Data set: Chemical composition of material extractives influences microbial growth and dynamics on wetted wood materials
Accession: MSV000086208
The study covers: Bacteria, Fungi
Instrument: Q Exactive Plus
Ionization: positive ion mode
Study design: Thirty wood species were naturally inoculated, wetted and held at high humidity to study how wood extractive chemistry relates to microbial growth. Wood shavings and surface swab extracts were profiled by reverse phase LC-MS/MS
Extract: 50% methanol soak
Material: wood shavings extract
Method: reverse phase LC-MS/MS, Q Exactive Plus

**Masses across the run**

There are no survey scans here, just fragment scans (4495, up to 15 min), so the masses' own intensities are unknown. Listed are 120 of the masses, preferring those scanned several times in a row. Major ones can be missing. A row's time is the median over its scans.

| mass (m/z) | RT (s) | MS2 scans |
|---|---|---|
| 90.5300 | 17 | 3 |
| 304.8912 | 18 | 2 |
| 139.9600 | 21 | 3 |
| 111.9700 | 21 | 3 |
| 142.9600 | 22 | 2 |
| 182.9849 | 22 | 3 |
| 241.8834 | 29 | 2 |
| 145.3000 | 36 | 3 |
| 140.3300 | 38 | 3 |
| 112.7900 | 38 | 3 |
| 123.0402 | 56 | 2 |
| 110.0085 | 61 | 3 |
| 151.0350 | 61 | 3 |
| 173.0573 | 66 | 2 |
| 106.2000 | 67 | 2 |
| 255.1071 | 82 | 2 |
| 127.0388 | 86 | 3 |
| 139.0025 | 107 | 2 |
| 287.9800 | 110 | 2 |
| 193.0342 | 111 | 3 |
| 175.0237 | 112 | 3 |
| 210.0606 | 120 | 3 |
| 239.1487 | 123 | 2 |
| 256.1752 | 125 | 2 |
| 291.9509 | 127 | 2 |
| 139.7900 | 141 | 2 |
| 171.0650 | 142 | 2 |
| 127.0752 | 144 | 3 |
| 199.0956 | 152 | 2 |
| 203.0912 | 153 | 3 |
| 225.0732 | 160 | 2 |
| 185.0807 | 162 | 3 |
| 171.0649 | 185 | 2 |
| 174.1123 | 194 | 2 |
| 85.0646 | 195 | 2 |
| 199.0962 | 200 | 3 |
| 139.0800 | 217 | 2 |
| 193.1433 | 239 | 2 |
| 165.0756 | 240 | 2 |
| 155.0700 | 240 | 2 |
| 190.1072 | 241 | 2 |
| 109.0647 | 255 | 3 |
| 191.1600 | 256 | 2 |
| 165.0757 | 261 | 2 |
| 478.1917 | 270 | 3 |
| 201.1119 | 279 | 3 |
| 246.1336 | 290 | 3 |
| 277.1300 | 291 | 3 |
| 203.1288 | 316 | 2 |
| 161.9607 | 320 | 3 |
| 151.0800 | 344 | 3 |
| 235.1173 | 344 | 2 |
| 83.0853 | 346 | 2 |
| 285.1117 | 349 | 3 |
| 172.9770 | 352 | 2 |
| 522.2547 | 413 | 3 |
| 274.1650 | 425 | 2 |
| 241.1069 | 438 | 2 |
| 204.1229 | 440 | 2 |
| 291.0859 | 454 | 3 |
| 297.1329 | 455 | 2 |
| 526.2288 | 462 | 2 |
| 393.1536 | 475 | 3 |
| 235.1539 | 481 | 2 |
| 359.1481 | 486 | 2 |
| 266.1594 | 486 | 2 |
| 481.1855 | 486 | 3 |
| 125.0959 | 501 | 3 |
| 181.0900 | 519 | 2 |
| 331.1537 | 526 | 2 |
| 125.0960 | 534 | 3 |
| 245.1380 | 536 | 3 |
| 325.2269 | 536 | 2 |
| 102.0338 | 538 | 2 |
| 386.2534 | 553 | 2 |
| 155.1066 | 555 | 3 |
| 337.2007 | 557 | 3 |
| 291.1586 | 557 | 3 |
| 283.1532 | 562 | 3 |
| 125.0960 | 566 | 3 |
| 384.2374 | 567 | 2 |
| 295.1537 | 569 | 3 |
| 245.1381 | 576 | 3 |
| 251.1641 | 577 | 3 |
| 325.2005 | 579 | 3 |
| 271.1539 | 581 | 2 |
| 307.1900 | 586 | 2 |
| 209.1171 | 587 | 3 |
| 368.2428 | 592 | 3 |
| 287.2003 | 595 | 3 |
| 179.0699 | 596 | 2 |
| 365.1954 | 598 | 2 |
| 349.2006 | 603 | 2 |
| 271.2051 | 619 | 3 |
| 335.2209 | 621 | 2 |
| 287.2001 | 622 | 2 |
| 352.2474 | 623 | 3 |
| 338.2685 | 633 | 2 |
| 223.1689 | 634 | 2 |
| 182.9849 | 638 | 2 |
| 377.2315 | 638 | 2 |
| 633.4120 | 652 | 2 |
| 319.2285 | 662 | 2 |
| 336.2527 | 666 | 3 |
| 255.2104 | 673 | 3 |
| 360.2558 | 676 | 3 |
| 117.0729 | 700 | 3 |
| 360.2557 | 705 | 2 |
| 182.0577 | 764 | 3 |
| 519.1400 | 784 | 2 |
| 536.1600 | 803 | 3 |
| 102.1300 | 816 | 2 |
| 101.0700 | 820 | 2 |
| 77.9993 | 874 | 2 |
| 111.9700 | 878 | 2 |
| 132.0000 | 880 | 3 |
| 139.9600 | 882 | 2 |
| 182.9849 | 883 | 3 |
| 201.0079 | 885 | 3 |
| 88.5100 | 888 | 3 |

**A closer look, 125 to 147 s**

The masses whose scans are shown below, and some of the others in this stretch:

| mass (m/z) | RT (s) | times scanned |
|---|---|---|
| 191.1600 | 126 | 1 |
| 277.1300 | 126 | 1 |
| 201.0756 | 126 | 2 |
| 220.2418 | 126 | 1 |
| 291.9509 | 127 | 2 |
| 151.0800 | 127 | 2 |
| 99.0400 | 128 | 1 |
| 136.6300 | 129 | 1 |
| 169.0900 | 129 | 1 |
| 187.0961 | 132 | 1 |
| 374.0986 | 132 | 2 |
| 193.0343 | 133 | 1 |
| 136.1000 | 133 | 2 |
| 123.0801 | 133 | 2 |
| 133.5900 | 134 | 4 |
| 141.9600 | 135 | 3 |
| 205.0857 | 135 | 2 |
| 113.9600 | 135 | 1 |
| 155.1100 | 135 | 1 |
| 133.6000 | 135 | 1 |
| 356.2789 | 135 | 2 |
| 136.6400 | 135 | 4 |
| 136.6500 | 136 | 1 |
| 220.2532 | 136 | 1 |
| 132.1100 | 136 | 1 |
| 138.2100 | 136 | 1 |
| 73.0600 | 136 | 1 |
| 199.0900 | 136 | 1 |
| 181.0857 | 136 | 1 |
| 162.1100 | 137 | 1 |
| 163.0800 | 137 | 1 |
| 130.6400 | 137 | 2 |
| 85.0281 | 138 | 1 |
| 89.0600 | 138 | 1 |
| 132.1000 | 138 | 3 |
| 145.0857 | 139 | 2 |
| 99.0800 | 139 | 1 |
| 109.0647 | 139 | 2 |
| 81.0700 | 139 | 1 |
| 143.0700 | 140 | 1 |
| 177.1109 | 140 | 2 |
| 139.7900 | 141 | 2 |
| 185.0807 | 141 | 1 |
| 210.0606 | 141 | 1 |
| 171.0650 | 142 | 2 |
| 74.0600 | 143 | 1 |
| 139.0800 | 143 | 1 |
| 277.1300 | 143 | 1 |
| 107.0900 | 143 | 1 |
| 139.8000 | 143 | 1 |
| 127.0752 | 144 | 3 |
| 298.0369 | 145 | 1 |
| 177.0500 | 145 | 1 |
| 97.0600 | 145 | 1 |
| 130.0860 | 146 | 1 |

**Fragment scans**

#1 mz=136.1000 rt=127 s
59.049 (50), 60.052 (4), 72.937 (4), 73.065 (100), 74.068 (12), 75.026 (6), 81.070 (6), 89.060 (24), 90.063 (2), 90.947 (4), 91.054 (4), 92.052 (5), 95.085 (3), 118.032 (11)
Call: By mass alone: 81.070 C6H9+. Formula: undetermined. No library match.

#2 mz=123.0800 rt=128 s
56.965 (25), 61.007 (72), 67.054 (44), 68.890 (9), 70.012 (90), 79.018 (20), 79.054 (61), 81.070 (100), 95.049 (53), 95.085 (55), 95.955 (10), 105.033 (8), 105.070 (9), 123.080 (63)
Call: Fragment formulas: 95.085 C7H11+, 95.049 C6H7O+, 81.070 C6H9+, 79.054 C6H7+. C8H11O+; most likely C8H10O as [M+H]+. No structure assigned.
Candidates for C8H10O [M+H]+, with the chance of each: 1-Phenylethanol, CC(O)c1ccccc1, p=0.05; 2-Methylbenzyl alcohol, Cc1ccccc1CO, p=0.05; 3-methylbenzyl alcohol, Cc1cccc(CO)c1, p=0.04; other, p=0.86

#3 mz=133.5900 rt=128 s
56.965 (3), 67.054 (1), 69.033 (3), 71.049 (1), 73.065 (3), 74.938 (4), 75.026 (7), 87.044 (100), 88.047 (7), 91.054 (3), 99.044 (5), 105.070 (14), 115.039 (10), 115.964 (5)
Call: Reads as inorganic or metal-containing ion. A better scan would help confirm this.

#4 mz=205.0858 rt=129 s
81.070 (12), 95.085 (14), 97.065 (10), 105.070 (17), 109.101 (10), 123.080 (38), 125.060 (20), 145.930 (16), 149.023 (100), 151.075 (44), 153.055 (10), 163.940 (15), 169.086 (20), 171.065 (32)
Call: Fragments: 151.075 C9H11O2+, 149.023 C8H5O3+, 125.060 C7H9O2+, 123.080 C8H11O+, 105.070 C8H9+, 81.070 C6H9+. Composition C12H13O3+; not identified further.
Candidates for C12H14O4 [M+H-H2O]+, with the chance of each: Diethyl phthalate, CCOC(=O)c1ccccc1C(=O)OCC, p=0.27; Monobutyl phthalate, CCCCOC(=O)c1ccccc1C(=O)O, p=0.16; other, p=0.57

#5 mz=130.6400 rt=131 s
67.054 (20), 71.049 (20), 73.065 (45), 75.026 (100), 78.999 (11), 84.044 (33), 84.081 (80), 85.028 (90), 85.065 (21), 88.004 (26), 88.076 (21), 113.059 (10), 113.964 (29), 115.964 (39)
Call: Formula: undetermined. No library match.

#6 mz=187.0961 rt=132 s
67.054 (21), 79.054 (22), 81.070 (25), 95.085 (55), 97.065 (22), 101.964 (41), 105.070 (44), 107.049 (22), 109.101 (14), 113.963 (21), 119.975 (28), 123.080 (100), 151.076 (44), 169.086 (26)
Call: Fragment formulas: 151.076 C9H11O2+, 123.080 C8H11O+, 105.070 C8H9+, 95.085 C7H11+. Composition C9H15O4+; not identified further.

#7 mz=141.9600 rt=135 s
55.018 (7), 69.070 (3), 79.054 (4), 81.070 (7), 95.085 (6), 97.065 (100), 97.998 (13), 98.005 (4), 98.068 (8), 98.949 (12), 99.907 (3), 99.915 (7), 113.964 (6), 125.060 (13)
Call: Formula: undetermined. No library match.

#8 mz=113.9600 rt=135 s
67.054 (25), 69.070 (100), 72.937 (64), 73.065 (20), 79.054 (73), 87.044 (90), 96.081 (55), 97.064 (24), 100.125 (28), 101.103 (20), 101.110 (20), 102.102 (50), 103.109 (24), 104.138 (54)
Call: Formula: undetermined. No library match.

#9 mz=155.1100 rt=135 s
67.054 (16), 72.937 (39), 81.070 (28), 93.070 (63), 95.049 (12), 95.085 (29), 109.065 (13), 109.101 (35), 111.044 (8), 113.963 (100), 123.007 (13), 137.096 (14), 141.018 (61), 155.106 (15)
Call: Formula: undetermined. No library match.

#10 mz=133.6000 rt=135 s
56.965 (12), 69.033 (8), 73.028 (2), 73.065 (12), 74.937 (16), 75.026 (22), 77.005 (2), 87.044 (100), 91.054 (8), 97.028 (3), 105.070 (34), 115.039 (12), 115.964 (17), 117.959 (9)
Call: Formula: undetermined. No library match.

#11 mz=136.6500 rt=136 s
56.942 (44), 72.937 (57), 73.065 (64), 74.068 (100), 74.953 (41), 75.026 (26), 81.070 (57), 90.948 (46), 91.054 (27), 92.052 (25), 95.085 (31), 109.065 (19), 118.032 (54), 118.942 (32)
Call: Formula: undetermined. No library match.

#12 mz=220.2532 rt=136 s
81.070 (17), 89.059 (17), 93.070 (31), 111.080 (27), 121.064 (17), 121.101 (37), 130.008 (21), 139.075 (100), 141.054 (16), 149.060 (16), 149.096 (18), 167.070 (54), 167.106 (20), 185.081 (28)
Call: Formula: undetermined. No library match.

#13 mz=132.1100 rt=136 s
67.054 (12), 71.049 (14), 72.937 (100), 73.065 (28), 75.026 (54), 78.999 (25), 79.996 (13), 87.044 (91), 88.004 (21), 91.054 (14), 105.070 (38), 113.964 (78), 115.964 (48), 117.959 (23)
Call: Tentative composition C7H15O2+. What was isolated is the M+1 isotope of that ion.

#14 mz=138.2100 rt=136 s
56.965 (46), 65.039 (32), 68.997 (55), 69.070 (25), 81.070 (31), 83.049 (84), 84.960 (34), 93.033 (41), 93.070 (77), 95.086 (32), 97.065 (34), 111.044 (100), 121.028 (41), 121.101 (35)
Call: Formula: undetermined. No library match.

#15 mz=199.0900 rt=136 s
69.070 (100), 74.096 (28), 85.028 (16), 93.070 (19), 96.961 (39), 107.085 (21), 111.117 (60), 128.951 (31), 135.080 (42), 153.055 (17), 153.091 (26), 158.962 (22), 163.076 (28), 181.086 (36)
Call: By mass alone: 135.080 C9H11O+, 111.117 C8H15+, 107.085 C8H11+, 74.096 C4H12N+, 69.070 C5H9+. Candidate ion formulas, none certain: C9H15N2OS+, score 0.10. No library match.

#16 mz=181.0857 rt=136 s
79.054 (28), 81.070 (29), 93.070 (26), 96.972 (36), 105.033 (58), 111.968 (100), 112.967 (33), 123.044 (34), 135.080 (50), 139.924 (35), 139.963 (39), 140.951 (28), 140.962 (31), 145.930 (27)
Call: Losses from the precursor: CH2O2 to 135.080. Assigned ions: 135.080 C9H11O+, 123.044 C7H7O2+, 105.033 C7H5O+, 93.070 C7H9+, 81.070 C6H9+, 79.054 C6H7+. C10H13O3+; most likely C10H12O3 as [M+H]+. No structure assigned.

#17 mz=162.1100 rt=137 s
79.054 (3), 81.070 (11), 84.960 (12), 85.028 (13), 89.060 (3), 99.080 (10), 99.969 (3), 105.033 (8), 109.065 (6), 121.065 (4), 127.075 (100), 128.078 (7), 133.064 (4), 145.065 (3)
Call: Formula: undetermined. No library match.

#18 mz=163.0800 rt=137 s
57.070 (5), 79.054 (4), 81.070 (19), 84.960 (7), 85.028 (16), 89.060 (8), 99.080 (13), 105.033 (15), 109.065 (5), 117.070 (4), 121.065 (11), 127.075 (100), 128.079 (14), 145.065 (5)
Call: By mass alone: 99.080 C6H11O+, 89.060 C4H9O2+. Formula: undetermined. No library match.

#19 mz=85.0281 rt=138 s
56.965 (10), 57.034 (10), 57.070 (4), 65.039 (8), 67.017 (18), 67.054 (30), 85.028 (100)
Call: Losses from the precursor: H2O to 67.017, CO to 57.034. C4H5O2+; most likely C4H4O2 as [M+H]+. No structure assigned.

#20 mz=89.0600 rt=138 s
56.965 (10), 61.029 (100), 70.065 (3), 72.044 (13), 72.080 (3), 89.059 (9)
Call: Losses from the precursor: C2H4 to 61.029. Tentatively Ethyl acetate, CCOC(C)=O or a related isomer (C4H8O2, [M+H]+).
Candidates for C4H8O2 [M+H]+, with the chance of each: Ethyl acetate, CCOC(C)=O, p=0.24; other, p=0.76

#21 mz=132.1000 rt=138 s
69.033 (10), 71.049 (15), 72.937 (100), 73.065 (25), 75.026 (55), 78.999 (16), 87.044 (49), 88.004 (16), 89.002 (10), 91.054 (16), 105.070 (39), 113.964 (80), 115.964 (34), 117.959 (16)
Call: By mass alone: 87.044 C4H7O2+, 73.065 C4H9O+, 71.049 C4H7O+. Formula: undetermined. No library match.

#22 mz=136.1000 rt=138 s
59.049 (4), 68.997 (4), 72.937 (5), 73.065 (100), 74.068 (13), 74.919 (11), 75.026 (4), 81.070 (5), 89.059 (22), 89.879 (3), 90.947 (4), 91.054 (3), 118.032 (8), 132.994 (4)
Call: Formula: undetermined. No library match.

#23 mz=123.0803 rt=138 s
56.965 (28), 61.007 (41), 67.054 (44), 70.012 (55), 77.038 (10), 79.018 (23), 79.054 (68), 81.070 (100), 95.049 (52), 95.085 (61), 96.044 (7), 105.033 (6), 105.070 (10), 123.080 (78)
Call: Losses from the precursor: CO to 95.085, C2H4 to 95.049, C2H2O to 81.070, C2H6O to 77.038. Fragments: 95.085 C7H11+, 95.049 C6H7O+, 81.070 C6H9+, 79.054 C6H7+, 79.018 C5H3O+, 67.054 C5H7+. C8H11O+; most likely C8H10O as [M+H]+. No structure assigned.

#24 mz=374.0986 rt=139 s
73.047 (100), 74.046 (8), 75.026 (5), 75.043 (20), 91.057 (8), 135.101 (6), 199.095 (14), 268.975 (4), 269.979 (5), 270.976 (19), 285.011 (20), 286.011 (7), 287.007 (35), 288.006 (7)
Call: Reads as metal adduct ion.

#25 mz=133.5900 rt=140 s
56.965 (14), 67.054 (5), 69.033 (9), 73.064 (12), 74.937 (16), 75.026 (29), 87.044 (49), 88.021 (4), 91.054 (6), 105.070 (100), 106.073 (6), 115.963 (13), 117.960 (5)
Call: Reads as inorganic or metal-containing ion. A better scan would help confirm this.

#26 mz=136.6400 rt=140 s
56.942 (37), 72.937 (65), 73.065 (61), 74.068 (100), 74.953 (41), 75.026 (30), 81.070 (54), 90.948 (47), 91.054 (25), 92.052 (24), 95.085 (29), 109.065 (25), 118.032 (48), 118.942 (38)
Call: Formula: undetermined. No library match.

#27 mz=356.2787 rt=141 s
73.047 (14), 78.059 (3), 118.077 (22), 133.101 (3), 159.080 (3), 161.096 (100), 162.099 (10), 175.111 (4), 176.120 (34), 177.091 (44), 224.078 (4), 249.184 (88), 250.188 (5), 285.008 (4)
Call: Peaks explained: 177.091 C11H13O2+, 161.096 C11H13O+. Tentatively 1,4-bis(2-tert-butylperoxypropan-2-yl)benzene, CC(C)(C)OOC(C)(C)c1ccc(C(C)(C)OOC(C)(C)C)cc1 (C20H34O4, [M+NH4]+).
Candidates for C20H34O4 [M+NH4]+, with the chance of each: 1,4-bis(2-tert-butylperoxypropan-2-yl)benzene, CC(C)(C)OOC(C)(C)c1ccc(C(C)(C)OOC(C)(C)C)cc1, p=0.56; other, p=0.44

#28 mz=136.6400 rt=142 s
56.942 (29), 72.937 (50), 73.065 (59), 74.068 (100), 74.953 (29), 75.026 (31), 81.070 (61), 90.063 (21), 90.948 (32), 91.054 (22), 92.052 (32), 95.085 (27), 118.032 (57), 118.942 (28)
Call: Formula: undetermined. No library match.

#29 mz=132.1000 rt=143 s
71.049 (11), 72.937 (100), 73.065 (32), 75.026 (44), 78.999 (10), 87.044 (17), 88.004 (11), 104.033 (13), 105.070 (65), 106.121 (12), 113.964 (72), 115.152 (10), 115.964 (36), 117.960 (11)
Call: By mass alone: 87.044 C4H7O2+, 73.065 C4H9O+, 71.049 C4H7O+. Formula: undetermined. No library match.

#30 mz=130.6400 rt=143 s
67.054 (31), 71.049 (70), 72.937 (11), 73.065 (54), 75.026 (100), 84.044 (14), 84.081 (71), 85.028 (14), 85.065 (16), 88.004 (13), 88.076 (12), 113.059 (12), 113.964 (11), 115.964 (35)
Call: Formula: undetermined. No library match.

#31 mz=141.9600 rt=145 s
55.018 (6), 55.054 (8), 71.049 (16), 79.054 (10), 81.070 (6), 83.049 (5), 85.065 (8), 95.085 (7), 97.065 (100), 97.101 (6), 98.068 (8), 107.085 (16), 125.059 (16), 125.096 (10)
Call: Formula: undetermined. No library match.

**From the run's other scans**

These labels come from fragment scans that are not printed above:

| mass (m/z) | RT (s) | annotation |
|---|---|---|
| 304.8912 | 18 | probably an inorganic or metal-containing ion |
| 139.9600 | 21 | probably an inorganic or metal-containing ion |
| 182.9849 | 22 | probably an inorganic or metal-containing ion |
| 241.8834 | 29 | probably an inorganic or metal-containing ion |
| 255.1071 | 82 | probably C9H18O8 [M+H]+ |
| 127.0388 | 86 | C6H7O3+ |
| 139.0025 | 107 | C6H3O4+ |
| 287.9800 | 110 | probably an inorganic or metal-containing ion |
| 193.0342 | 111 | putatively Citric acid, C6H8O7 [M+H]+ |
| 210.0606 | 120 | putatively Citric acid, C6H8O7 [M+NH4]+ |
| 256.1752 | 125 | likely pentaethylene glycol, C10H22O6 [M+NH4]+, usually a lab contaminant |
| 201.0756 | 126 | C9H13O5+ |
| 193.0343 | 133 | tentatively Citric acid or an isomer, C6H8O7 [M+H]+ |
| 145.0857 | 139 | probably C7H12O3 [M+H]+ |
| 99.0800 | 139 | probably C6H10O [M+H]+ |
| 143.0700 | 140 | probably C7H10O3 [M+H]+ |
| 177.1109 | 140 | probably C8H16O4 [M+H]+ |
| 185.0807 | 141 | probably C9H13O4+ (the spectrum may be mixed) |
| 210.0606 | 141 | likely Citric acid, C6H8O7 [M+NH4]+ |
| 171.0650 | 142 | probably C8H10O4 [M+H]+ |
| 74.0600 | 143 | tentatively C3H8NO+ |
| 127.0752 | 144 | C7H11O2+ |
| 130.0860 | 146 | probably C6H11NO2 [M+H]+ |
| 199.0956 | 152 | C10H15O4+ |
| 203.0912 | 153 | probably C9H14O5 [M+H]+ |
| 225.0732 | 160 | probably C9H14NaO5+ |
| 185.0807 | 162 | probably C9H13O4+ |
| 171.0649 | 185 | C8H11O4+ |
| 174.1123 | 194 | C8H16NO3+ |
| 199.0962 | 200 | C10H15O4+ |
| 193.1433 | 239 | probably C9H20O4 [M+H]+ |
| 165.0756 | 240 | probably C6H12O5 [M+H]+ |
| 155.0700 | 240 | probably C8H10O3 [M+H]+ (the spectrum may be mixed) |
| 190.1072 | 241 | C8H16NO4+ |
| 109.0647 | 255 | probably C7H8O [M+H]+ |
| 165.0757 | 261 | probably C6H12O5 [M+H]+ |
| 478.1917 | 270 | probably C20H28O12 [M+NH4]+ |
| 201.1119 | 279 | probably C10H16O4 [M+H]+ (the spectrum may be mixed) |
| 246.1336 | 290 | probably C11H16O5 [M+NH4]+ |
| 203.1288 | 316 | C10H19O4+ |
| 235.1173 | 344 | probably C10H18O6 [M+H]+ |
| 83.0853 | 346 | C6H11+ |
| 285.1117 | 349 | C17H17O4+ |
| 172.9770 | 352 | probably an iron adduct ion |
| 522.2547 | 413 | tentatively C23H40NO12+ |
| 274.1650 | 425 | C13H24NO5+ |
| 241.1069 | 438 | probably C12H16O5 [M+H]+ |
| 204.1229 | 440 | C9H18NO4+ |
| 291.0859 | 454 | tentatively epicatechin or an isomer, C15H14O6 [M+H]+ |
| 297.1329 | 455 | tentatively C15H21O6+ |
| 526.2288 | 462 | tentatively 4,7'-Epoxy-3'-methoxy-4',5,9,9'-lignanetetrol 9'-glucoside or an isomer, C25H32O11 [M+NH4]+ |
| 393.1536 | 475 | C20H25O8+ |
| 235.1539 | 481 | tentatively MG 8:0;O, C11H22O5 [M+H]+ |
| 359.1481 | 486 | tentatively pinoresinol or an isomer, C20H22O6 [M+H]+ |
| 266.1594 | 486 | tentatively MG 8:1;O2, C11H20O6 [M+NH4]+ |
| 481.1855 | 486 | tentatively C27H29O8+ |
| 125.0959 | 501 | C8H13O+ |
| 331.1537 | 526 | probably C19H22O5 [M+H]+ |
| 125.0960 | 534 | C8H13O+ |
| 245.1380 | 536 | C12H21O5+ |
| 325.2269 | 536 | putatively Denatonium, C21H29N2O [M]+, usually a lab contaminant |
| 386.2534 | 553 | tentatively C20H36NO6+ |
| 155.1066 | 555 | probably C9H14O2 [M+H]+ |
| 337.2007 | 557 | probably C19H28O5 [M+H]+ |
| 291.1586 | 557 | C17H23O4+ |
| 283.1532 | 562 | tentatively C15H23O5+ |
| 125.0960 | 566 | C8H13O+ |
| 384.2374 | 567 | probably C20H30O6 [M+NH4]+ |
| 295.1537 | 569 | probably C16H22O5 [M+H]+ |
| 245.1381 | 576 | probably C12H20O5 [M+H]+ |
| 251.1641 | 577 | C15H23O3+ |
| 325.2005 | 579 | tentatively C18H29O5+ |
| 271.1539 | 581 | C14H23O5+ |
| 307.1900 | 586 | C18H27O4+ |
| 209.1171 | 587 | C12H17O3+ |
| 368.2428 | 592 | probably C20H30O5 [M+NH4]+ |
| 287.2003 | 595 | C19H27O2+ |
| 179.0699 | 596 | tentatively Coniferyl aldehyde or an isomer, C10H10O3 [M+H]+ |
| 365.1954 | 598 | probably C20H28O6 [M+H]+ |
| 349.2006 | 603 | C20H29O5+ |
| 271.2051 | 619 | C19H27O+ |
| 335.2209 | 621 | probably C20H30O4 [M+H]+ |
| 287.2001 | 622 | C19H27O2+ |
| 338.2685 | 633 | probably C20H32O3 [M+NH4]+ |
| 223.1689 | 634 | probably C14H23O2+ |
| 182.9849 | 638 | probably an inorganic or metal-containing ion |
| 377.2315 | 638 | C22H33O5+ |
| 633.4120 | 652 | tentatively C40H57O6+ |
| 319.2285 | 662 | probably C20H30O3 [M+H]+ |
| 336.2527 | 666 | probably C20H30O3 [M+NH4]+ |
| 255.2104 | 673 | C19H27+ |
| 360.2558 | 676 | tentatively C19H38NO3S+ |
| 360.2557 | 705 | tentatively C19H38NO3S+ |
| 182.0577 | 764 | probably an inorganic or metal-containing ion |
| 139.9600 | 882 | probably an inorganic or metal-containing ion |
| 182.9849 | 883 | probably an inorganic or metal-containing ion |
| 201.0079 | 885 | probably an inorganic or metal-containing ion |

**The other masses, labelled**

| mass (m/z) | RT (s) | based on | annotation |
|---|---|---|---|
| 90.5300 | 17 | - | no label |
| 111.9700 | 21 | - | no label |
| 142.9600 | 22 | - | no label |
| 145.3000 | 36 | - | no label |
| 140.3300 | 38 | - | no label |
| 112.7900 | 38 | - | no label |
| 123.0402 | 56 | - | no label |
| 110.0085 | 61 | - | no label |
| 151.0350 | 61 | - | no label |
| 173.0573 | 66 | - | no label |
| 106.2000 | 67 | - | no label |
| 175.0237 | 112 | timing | probably [M+H-H2O]+ of the molecule that gives 193.0342 (putatively Citric acid) |
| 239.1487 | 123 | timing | probably [M+H]+ of the molecule that gives 256.1752 (likely pentaethylene glycol), usually a lab contaminant |
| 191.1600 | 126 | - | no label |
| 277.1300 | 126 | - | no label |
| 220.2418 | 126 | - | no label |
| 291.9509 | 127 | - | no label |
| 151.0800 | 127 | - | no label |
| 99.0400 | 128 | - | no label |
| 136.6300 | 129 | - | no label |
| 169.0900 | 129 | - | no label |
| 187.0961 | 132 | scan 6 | C9H15O4+ |
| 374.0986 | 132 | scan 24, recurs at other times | probably a metal adduct ion (perhaps background, or a peak's tail) |
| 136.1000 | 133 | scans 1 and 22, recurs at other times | no label (perhaps background, or a peak's tail) |
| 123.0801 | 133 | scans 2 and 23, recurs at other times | probably C8H10O [M+H]+ (perhaps background, or a peak's tail) |
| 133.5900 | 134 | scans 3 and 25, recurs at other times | probably an inorganic or metal-containing ion (perhaps background, or a peak's tail) |
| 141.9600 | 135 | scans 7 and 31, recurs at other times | no label (perhaps background, or a peak's tail) |
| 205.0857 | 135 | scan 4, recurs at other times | C12H13O3+ (perhaps background, or a peak's tail) |
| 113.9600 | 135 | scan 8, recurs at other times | no label (perhaps background, or a peak's tail) |
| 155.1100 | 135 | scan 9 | no label |
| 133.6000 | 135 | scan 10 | no label |
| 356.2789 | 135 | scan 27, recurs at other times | tentatively 1,4-bis(2-tert-butylperoxypropan-2-yl)benzene, C20H34O4 [M+NH4]+, usually a lab contaminant (perhaps background, or a peak's tail) |
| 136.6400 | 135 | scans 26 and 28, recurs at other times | no label (perhaps background, or a peak's tail) |
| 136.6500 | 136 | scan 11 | no label |
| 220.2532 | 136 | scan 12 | no label |
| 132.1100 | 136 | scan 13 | perhaps an isotope peak of C7H15O2+ |
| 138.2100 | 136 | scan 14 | no label |
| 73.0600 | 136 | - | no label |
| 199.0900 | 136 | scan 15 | no label |
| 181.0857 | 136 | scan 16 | probably C10H12O3 [M+H]+ |
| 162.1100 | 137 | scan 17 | no label |
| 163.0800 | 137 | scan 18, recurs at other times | no label (perhaps background, or a peak's tail) |
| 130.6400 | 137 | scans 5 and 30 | no label |
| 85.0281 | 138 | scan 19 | probably C4H4O2 [M+H]+ |
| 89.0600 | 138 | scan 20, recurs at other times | tentatively Ethyl acetate or an isomer, C4H8O2 [M+H]+, usually a lab contaminant (perhaps background, or a peak's tail) |
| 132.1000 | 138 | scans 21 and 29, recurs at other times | no label (perhaps background, or a peak's tail) |
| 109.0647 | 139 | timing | probably [M+H-2H2O]+ of the molecule that gives 145.0857 (C7H12O3) |
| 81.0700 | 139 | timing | probably [M+H-H2O]+ of the molecule that gives 99.0800 (C6H10O) |
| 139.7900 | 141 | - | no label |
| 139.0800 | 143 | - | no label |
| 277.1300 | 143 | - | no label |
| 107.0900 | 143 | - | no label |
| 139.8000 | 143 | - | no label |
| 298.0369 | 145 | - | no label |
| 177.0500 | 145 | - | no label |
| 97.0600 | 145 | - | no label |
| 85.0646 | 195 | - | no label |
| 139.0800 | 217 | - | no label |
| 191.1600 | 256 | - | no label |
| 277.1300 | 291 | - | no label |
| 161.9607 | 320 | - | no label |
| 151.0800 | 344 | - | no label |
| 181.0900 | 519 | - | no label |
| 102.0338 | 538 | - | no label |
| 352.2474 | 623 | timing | probably [M+NH4]+ of the molecule that gives 335.2209 (C20H30O4) |
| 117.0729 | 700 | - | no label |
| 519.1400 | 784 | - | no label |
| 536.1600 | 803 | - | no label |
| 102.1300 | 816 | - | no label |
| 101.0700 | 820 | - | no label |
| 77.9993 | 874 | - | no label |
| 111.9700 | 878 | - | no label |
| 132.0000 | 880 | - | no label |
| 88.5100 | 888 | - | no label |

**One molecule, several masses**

- At 111 s, 2 masses probably come from one molecule, putatively Citric acid (C6H8O7): 193.0342 [M+H]+ and 175.0237 [M+H-H2O]+.
- At 125 s, 2 masses probably come from one molecule, likely pentaethylene glycol (C10H22O6), usually a lab contaminant: 256.1752 [M+NH4]+ and 239.1487 [M+H]+.
- At 139 s, 2 masses probably come from one molecule, C7H12O3: 145.0857 [M+H]+ and 109.0647 [M+H-2H2O]+.
- At 139 s, 2 masses probably come from one molecule, C6H10O: 99.0800 [M+H]+ and 81.0700 [M+H-H2O]+.
- At 621 s, 2 masses probably come from one molecule, C20H30O4: 335.2209 [M+H]+ and 352.2474 [M+NH4]+.